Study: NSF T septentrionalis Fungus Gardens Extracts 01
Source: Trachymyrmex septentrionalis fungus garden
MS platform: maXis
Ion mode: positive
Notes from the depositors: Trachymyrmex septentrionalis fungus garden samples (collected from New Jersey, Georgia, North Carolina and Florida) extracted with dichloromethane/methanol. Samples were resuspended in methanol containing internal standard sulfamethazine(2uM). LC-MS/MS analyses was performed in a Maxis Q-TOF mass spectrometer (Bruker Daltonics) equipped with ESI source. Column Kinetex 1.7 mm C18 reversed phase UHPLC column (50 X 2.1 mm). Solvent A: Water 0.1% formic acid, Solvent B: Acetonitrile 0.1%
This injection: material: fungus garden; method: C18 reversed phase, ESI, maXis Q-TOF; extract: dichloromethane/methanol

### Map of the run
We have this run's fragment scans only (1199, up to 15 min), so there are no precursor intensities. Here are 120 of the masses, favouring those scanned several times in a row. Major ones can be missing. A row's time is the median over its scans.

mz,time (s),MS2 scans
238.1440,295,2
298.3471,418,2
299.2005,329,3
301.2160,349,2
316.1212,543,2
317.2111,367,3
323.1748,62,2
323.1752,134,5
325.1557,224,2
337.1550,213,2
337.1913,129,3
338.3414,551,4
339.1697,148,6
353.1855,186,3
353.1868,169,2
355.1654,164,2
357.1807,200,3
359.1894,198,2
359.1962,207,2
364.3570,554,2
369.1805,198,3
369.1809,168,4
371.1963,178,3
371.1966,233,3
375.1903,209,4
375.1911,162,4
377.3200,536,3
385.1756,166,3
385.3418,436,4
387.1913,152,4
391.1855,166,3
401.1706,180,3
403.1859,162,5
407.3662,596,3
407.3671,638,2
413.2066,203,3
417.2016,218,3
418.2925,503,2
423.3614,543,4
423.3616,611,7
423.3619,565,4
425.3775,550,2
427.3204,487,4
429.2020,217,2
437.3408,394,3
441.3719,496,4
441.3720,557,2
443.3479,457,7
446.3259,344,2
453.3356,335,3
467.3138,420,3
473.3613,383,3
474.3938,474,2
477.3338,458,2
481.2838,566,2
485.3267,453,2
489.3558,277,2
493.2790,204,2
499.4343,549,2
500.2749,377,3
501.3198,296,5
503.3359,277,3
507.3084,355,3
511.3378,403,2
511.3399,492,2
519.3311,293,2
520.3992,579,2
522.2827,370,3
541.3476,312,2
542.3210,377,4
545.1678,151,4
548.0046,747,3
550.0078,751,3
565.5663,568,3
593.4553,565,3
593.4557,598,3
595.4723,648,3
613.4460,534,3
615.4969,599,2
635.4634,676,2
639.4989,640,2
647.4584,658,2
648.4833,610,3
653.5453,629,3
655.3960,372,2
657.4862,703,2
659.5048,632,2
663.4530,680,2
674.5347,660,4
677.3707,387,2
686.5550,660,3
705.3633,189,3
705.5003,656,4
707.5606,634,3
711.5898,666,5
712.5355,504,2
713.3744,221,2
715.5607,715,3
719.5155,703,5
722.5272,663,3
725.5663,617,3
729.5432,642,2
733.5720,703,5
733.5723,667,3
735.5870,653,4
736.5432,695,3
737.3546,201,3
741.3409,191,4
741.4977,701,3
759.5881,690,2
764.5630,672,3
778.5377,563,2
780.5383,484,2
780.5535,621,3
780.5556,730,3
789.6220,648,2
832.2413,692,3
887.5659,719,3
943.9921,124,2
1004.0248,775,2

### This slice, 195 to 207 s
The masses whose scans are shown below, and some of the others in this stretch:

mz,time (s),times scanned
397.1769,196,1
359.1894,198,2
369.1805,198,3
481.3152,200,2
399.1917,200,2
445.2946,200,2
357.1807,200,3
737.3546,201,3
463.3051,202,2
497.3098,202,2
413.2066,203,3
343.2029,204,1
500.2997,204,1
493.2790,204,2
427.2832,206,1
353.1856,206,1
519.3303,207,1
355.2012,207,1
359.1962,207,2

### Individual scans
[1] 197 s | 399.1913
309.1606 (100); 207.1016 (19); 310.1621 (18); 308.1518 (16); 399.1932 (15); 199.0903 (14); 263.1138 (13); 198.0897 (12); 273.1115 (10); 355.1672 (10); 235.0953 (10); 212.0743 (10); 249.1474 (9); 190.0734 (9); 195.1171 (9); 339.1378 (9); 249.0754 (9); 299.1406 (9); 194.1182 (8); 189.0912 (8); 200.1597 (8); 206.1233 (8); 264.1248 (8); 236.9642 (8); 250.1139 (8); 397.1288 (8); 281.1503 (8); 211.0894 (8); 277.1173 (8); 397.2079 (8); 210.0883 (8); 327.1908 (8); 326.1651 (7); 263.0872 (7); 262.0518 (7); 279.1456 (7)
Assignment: Tentative composition C22H27N2O5+.
Peaks: 399.1932 precursor; 309.1606 C19H21N2O2+ loss of C3H6O3; 308.1518 C19H20N2O2+•; 281.1503 C14H21N2O4+ loss of C8H6O; 277.1173 C14H17N2O4+ loss of C8H10O; 273.1115 C16H17O4+ loss of C6H10N2O; 263.1138 C14H17NO4+•; 249.1474 C15H21O3+ loss of C7H6N2O2; 249.0754 C13H13O5+ loss of C9H14N2; 235.0953 C13H15O4+ loss of C9H12N2O; 207.1016 C12H15O3+ loss of C10H12N2O2; 195.1171 C15H15+; 194.1182 C11H16NO2+; 189.0912 C12H13O2+

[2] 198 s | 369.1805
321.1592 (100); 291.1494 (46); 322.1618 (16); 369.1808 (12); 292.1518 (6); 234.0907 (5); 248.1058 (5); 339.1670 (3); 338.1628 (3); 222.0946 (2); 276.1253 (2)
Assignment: Likely formula C21H24N2O4 ([M+H]+, ion C21H25N2O4+).
Peaks: 369.1808 precursor; 321.1592 C20H21N2O2+ loss of CH4O2; 291.1494 C19H19N2O+ loss of C2H6O3; 248.1058 C17H14NO+ loss of C4H11NO3; 234.0907 C16H12NO+ loss of C5H13NO3
Candidates for C21H24N2O4 [M+H]+, with the chance of each: 0.17 C=CC12C[N+](C)([O-])C3C4COC(CC41)C1(C(=O)N(OC)c4ccccc41)C32; 0.83 not listed

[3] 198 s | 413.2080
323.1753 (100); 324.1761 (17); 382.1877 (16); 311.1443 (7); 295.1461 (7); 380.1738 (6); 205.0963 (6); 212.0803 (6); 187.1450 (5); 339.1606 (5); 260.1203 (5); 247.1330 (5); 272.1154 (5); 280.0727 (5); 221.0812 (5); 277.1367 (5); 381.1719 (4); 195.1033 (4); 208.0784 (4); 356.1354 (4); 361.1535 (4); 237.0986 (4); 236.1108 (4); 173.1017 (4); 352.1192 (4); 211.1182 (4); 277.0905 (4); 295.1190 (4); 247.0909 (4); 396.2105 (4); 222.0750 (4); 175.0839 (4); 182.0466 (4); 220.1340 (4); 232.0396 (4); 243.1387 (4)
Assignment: Tentative composition C23H29N2O5+.
Peaks: 382.1877 C22H26N2O4+•; 361.1535 C22H21N2O3+; 323.1753 C20H23N2O2+ loss of C3H6O3; 247.1330 C15H19O3+ loss of C8H10N2O2; 221.0812 C12H13O4+ loss of C11H16N2O; 205.0963 C11H13N2O2+

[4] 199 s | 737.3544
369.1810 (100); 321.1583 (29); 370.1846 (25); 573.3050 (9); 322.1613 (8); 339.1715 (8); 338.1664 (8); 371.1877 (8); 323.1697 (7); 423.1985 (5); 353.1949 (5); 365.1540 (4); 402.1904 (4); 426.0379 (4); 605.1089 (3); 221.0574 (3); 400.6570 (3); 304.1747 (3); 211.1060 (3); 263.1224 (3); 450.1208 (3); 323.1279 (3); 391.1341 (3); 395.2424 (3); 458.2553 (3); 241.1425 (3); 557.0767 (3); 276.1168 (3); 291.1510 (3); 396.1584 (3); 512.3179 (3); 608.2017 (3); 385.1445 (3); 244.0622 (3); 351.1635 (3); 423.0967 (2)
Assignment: Comes out with scan 2, and the two masses fit one molecule, C21H24N2O4, as [M+H]+ there and [2M+H]+ here. The ion is then C42H49N4O8+.
Peaks: 573.3050 C33H41N4O5+ loss of C9H8O3; 369.1810 C21H25N2O4+; 365.1540 C26H21O2+; 353.1949 C19H29O6+; 339.1715 C20H23N2O3+; 321.1583 C20H21N2O2+

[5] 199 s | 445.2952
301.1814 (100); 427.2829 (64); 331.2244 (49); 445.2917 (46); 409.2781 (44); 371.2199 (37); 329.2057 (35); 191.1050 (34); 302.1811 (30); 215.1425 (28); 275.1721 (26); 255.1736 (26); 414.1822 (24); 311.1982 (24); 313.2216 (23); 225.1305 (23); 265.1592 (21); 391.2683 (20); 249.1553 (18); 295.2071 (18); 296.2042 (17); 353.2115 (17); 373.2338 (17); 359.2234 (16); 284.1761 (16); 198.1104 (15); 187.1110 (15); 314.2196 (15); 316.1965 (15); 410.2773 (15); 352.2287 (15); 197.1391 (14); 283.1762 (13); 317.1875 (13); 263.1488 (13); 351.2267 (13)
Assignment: Ion formula C27H41O5+; adduct and structure open.

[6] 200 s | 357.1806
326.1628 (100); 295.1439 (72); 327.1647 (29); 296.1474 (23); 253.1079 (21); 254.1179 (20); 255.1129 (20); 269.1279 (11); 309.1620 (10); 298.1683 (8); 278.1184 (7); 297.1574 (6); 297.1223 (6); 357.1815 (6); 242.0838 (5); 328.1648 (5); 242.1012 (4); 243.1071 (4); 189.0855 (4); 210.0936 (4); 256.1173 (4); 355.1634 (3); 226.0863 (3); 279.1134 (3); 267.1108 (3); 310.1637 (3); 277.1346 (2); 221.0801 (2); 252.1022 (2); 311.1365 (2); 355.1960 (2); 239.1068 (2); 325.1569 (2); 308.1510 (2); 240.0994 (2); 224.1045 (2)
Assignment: Likely formula C20H24N2O4 ([M+H]+, ion C20H25N2O4+).
Peaks: 357.1815 precursor; 326.1628 C19H22N2O3+•; 297.1223 C17H17N2O3+ loss of C3H8O; 295.1439 C18H19N2O2+ loss of C2H6O2; 278.1184 C18H16NO2+; 269.1279 C16H17N2O2+ loss of C4H8O2; 255.1129 C15H15N2O2+ loss of C5H10O2; 254.1179 C16H16NO2+ loss of C4H9NO2
Candidates for C20H24N2O4 [M+H]+, with the chance of each: 0.08 CC=C1CNC2CC3(C(=O)N(OC)c4cc(O)ccc43)C3CC1C2CO3; 0.08 CCC1=NC2CC3(C(=O)N(OC)c4cc(OC)ccc43)C3CC1C2CO3; 0.84 not listed

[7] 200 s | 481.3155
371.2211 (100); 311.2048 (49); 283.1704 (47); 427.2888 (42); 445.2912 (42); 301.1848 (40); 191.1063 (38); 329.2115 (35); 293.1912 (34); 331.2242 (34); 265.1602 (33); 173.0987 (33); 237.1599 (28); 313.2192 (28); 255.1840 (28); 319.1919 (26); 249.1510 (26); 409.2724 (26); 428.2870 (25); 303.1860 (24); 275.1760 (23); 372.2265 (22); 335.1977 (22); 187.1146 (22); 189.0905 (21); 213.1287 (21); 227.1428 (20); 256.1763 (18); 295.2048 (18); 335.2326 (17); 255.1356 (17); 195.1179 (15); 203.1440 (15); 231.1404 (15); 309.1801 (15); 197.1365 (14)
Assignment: Tentative composition C27H45O7+. This ion alone may not settle the call. Much of the strong signal is not assigned to this ion.

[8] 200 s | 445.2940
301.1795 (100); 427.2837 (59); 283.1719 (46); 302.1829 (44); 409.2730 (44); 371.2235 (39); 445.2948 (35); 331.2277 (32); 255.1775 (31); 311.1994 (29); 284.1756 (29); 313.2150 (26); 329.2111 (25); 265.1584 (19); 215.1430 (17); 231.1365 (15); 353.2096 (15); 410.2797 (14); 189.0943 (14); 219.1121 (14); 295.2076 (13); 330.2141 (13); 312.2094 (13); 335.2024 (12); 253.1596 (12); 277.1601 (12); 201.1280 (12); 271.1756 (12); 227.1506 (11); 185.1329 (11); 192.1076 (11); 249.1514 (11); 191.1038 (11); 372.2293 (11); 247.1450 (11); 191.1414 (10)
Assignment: Ion formula C27H41O5+; adduct and structure open. Class: Steroids and steroid derivatives.
Peaks: 445.2948 precursor; 427.2837 C27H39O4+ loss of H2O; 410.2797 C27H38O3+•; 409.2730 C27H37O3+ loss of 2 H2O; 331.2277 C21H31O3+ loss of C6H10O2; 329.2111 C21H29O3+ loss of C6H12O2; 313.2150 C21H29O2+ loss of C6H12O3; 312.2094 C21H28O2+•; 311.1994 C21H27O2+ loss of C6H14O3; 301.1795 C19H25O3+ loss of C8H16O2; 284.1756 C19H24O2+•; 253.1596 C18H21O+ loss of C9H20O4; 215.1430 C15H19O+; 201.1280 C14H17O+; 185.1329 C14H17+
Candidates, with the chance of each: 0.09 Ecdysterone, CC(C)(O)CCC(O)C(C)(O)C1CCC2(O)C3=CC(=O)C4CC(O)C(O)CC4(C)C3CCC12C as [M+H-2H2O]+; 0.04 CC(C)(O)CCC(O)C(C)(O)C1CCC2C3=CC(=O)C4CC(O)C(O)CC4(C)C3=CCC21C as [M+H-H2O]+; 0.87 not listed

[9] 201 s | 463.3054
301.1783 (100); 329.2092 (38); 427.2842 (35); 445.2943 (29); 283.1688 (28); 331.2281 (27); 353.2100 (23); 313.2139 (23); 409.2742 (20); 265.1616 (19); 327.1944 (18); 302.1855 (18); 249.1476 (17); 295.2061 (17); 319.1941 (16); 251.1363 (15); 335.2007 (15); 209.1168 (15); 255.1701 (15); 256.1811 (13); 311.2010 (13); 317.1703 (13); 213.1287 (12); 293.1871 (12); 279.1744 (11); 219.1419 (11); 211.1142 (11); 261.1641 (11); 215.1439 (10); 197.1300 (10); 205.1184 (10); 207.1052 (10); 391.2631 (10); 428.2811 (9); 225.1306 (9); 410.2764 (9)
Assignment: Ion formula C27H43O6+; adduct and structure open.

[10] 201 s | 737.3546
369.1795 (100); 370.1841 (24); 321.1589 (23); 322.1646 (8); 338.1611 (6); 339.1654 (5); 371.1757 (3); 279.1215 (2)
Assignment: Elutes with scan 2, and the two masses fit one molecule, C21H24N2O4, as [M+H]+ there and [2M+H]+ here. The ion is then C42H49N4O8+.
Peaks: 369.1795 C21H25N2O4+; 339.1654 C15H23N4O5+; 338.1611 C17H24NO6+; 321.1589 C20H21N2O2+

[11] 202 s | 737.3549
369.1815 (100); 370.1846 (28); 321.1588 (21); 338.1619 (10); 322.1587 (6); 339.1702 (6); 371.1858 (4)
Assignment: Comes out with scan 2, and the two masses fit one molecule, C21H24N2O4, as [M+H]+ there and [2M+H]+ here. So this ion is probably C42H49N4O8+.
Peaks: 369.1815 C21H25N2O4+; 339.1702 C20H23N2O3+; 322.1587 C24H20N+; 321.1588 C20H21N2O2+

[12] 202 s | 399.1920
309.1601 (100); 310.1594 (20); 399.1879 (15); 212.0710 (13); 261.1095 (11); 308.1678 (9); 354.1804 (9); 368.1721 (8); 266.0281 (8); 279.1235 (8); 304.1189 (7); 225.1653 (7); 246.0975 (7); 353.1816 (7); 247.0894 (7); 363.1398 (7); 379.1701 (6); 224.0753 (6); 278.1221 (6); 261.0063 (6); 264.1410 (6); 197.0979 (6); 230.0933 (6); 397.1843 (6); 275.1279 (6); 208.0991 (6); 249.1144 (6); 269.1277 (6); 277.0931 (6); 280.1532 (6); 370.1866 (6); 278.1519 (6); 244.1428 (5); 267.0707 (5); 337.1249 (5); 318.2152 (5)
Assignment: Tentative composition C22H27N2O5+.
Peaks: 309.1601 C19H21N2O2+ loss of C3H6O3; 304.1189 C16H18NO5+ loss of C6H9N; 280.1532 C15H22NO4+ loss of C7H5NO; 279.1235 C15H19O5+ loss of C7H8N2; 275.1279 C16H19O4+ loss of C6H8N2O; 269.1277 C16H17N2O2+ loss of C6H10O3; 212.0710 C13H10NO2+ loss of C9H17NO3

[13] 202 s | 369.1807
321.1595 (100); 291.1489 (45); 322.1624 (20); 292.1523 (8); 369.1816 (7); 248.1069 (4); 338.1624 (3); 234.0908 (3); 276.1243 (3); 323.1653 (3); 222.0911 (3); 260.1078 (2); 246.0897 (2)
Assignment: Likely formula C21H24N2O4 ([M+H]+, ion C21H25N2O4+).
Peaks: 369.1816 precursor; 321.1595 C20H21N2O2+ loss of CH4O2; 291.1489 C19H19N2O+ loss of C2H6O3
Candidates for C21H24N2O4 [M+H]+, with the chance of each: 0.17 C=CC12C[N+](C)([O-])C3C4COC(CC41)C1(C(=O)N(OC)c4ccccc41)C32; 0.83 not listed

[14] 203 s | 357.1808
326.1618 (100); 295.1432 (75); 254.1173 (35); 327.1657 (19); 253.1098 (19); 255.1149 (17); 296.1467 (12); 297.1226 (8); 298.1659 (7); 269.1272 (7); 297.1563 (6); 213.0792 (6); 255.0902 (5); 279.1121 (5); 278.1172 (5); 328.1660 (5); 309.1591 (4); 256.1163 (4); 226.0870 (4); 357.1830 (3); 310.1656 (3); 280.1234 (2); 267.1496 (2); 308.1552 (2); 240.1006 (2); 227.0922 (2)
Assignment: Likely formula C20H24N2O4 ([M+H]+, ion C20H25N2O4+).
Peaks: 357.1830 precursor; 326.1618 C19H22N2O3+•; 309.1591 C19H21N2O2+ loss of CH4O2; 297.1226 C17H17N2O3+ loss of C3H8O; 295.1432 C18H19N2O2+ loss of C2H6O2; 279.1121 C17H15N2O2+; 278.1172 C18H16NO2+; 269.1272 C16H17N2O2+ loss of C4H8O2; 255.0902 C18H11N2+; 254.1173 C16H16NO2+ loss of C4H9NO2; 253.1098 C16H15NO2+•
Candidates for C20H24N2O4 [M+H]+, with the chance of each: 0.08 CC=C1CNC2CC3(C(=O)N(OC)c4cc(O)ccc43)C3CC1C2CO3; 0.08 CCC1=NC2CC3(C(=O)N(OC)c4cc(OC)ccc43)C3CC1C2CO3; 0.84 not listed

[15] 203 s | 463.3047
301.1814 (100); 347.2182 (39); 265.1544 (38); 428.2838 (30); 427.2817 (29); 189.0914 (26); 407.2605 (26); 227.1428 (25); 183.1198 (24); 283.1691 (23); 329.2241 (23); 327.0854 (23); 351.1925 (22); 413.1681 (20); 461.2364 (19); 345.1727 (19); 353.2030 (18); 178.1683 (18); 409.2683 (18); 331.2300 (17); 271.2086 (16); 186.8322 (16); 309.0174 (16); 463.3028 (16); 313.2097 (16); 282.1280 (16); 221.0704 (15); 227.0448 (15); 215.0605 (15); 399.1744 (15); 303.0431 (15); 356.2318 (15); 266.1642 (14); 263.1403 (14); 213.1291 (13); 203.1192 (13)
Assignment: Ion formula C27H43O6+; adduct and structure open. Much of the strong signal is not assigned to this ion.

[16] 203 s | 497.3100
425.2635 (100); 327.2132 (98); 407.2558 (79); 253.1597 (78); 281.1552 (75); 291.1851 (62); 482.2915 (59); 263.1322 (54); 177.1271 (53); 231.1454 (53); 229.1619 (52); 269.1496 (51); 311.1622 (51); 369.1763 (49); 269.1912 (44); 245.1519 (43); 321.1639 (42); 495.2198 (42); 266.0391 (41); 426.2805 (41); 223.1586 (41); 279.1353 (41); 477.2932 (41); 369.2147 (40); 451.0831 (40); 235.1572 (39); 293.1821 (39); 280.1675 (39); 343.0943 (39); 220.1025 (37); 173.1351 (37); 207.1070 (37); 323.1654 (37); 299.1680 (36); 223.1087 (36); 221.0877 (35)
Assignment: Tentative composition C27H45O8+. A better scan would help confirm this. Much of the strong signal is not assigned to this ion.

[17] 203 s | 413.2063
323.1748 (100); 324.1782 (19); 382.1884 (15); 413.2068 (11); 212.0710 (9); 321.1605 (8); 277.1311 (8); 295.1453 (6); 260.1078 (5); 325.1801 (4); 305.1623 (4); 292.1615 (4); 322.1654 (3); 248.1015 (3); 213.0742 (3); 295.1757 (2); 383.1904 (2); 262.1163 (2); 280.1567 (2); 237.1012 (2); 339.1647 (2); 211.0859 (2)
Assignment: Likely formula C23H28N2O5 ([M+H]+, ion C23H29N2O5+).
Peaks: 413.2068 precursor; 382.1884 C22H26N2O4+•; 323.1748 C20H23N2O2+ loss of C3H6O3; 321.1605 C20H21N2O2+ loss of C3H8O3; 212.0710 C13H10NO2+
Candidates for C23H28N2O5 [M+H]+, with the chance of each: 0.29 19-(R)-Acetyldihydrogelsevirine, CON1C(=O)C2(c3ccccc31)C1CC3C(CO1)C1C2C3(C(C)OC(C)=O)CN1C; 0.71 not listed

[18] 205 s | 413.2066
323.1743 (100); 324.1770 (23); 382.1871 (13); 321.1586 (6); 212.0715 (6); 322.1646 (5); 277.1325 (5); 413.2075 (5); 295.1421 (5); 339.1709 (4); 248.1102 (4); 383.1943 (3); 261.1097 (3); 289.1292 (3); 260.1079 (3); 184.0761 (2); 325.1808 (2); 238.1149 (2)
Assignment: Likely formula C23H28N2O5 ([M+H]+, ion C23H29N2O5+).
Peaks: 413.2075 precursor; 382.1871 C22H26N2O4+•; 323.1743 C20H23N2O2+ loss of C3H6O3; 322.1646 C17H24NO5+ loss of C6H5N; 321.1586 C20H21N2O2+ loss of C3H8O3; 277.1325 C18H17N2O+ loss of C5H12O4
Candidates for C23H28N2O5 [M+H]+, with the chance of each: 0.29 19-(R)-Acetyldihydrogelsevirine, CON1C(=O)C2(c3ccccc31)C1CC3C(CO1)C1C2C3(C(C)OC(C)=O)CN1C; 0.71 not listed

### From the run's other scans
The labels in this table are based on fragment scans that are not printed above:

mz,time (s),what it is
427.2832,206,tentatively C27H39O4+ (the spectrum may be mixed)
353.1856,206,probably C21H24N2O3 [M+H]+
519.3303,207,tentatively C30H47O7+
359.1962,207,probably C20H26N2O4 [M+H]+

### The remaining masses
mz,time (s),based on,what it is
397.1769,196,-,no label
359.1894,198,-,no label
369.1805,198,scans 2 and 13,probably C21H24N2O4 [M+H]+
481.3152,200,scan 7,tentatively C27H45O7+ (the spectrum may be mixed)
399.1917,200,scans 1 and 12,tentatively C22H27N2O5+
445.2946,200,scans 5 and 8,probably C27H41O5+
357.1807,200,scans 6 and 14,probably C20H24N2O4 [M+H]+
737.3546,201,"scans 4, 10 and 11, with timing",probably [2M+H]+ of the molecule that gives 369.1805 (C21H24N2O4)
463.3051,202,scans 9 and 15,probably C27H43O6+
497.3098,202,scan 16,tentatively C27H45O8+ (the spectrum may be mixed)
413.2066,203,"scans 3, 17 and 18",probably C23H28N2O5 [M+H]+
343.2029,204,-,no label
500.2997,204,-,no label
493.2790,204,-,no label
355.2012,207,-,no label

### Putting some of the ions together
- At 198 s, 2 masses probably come from one molecule, C21H24N2O4: 369.1805 [M+H]+ and 737.3546 [2M+H]+.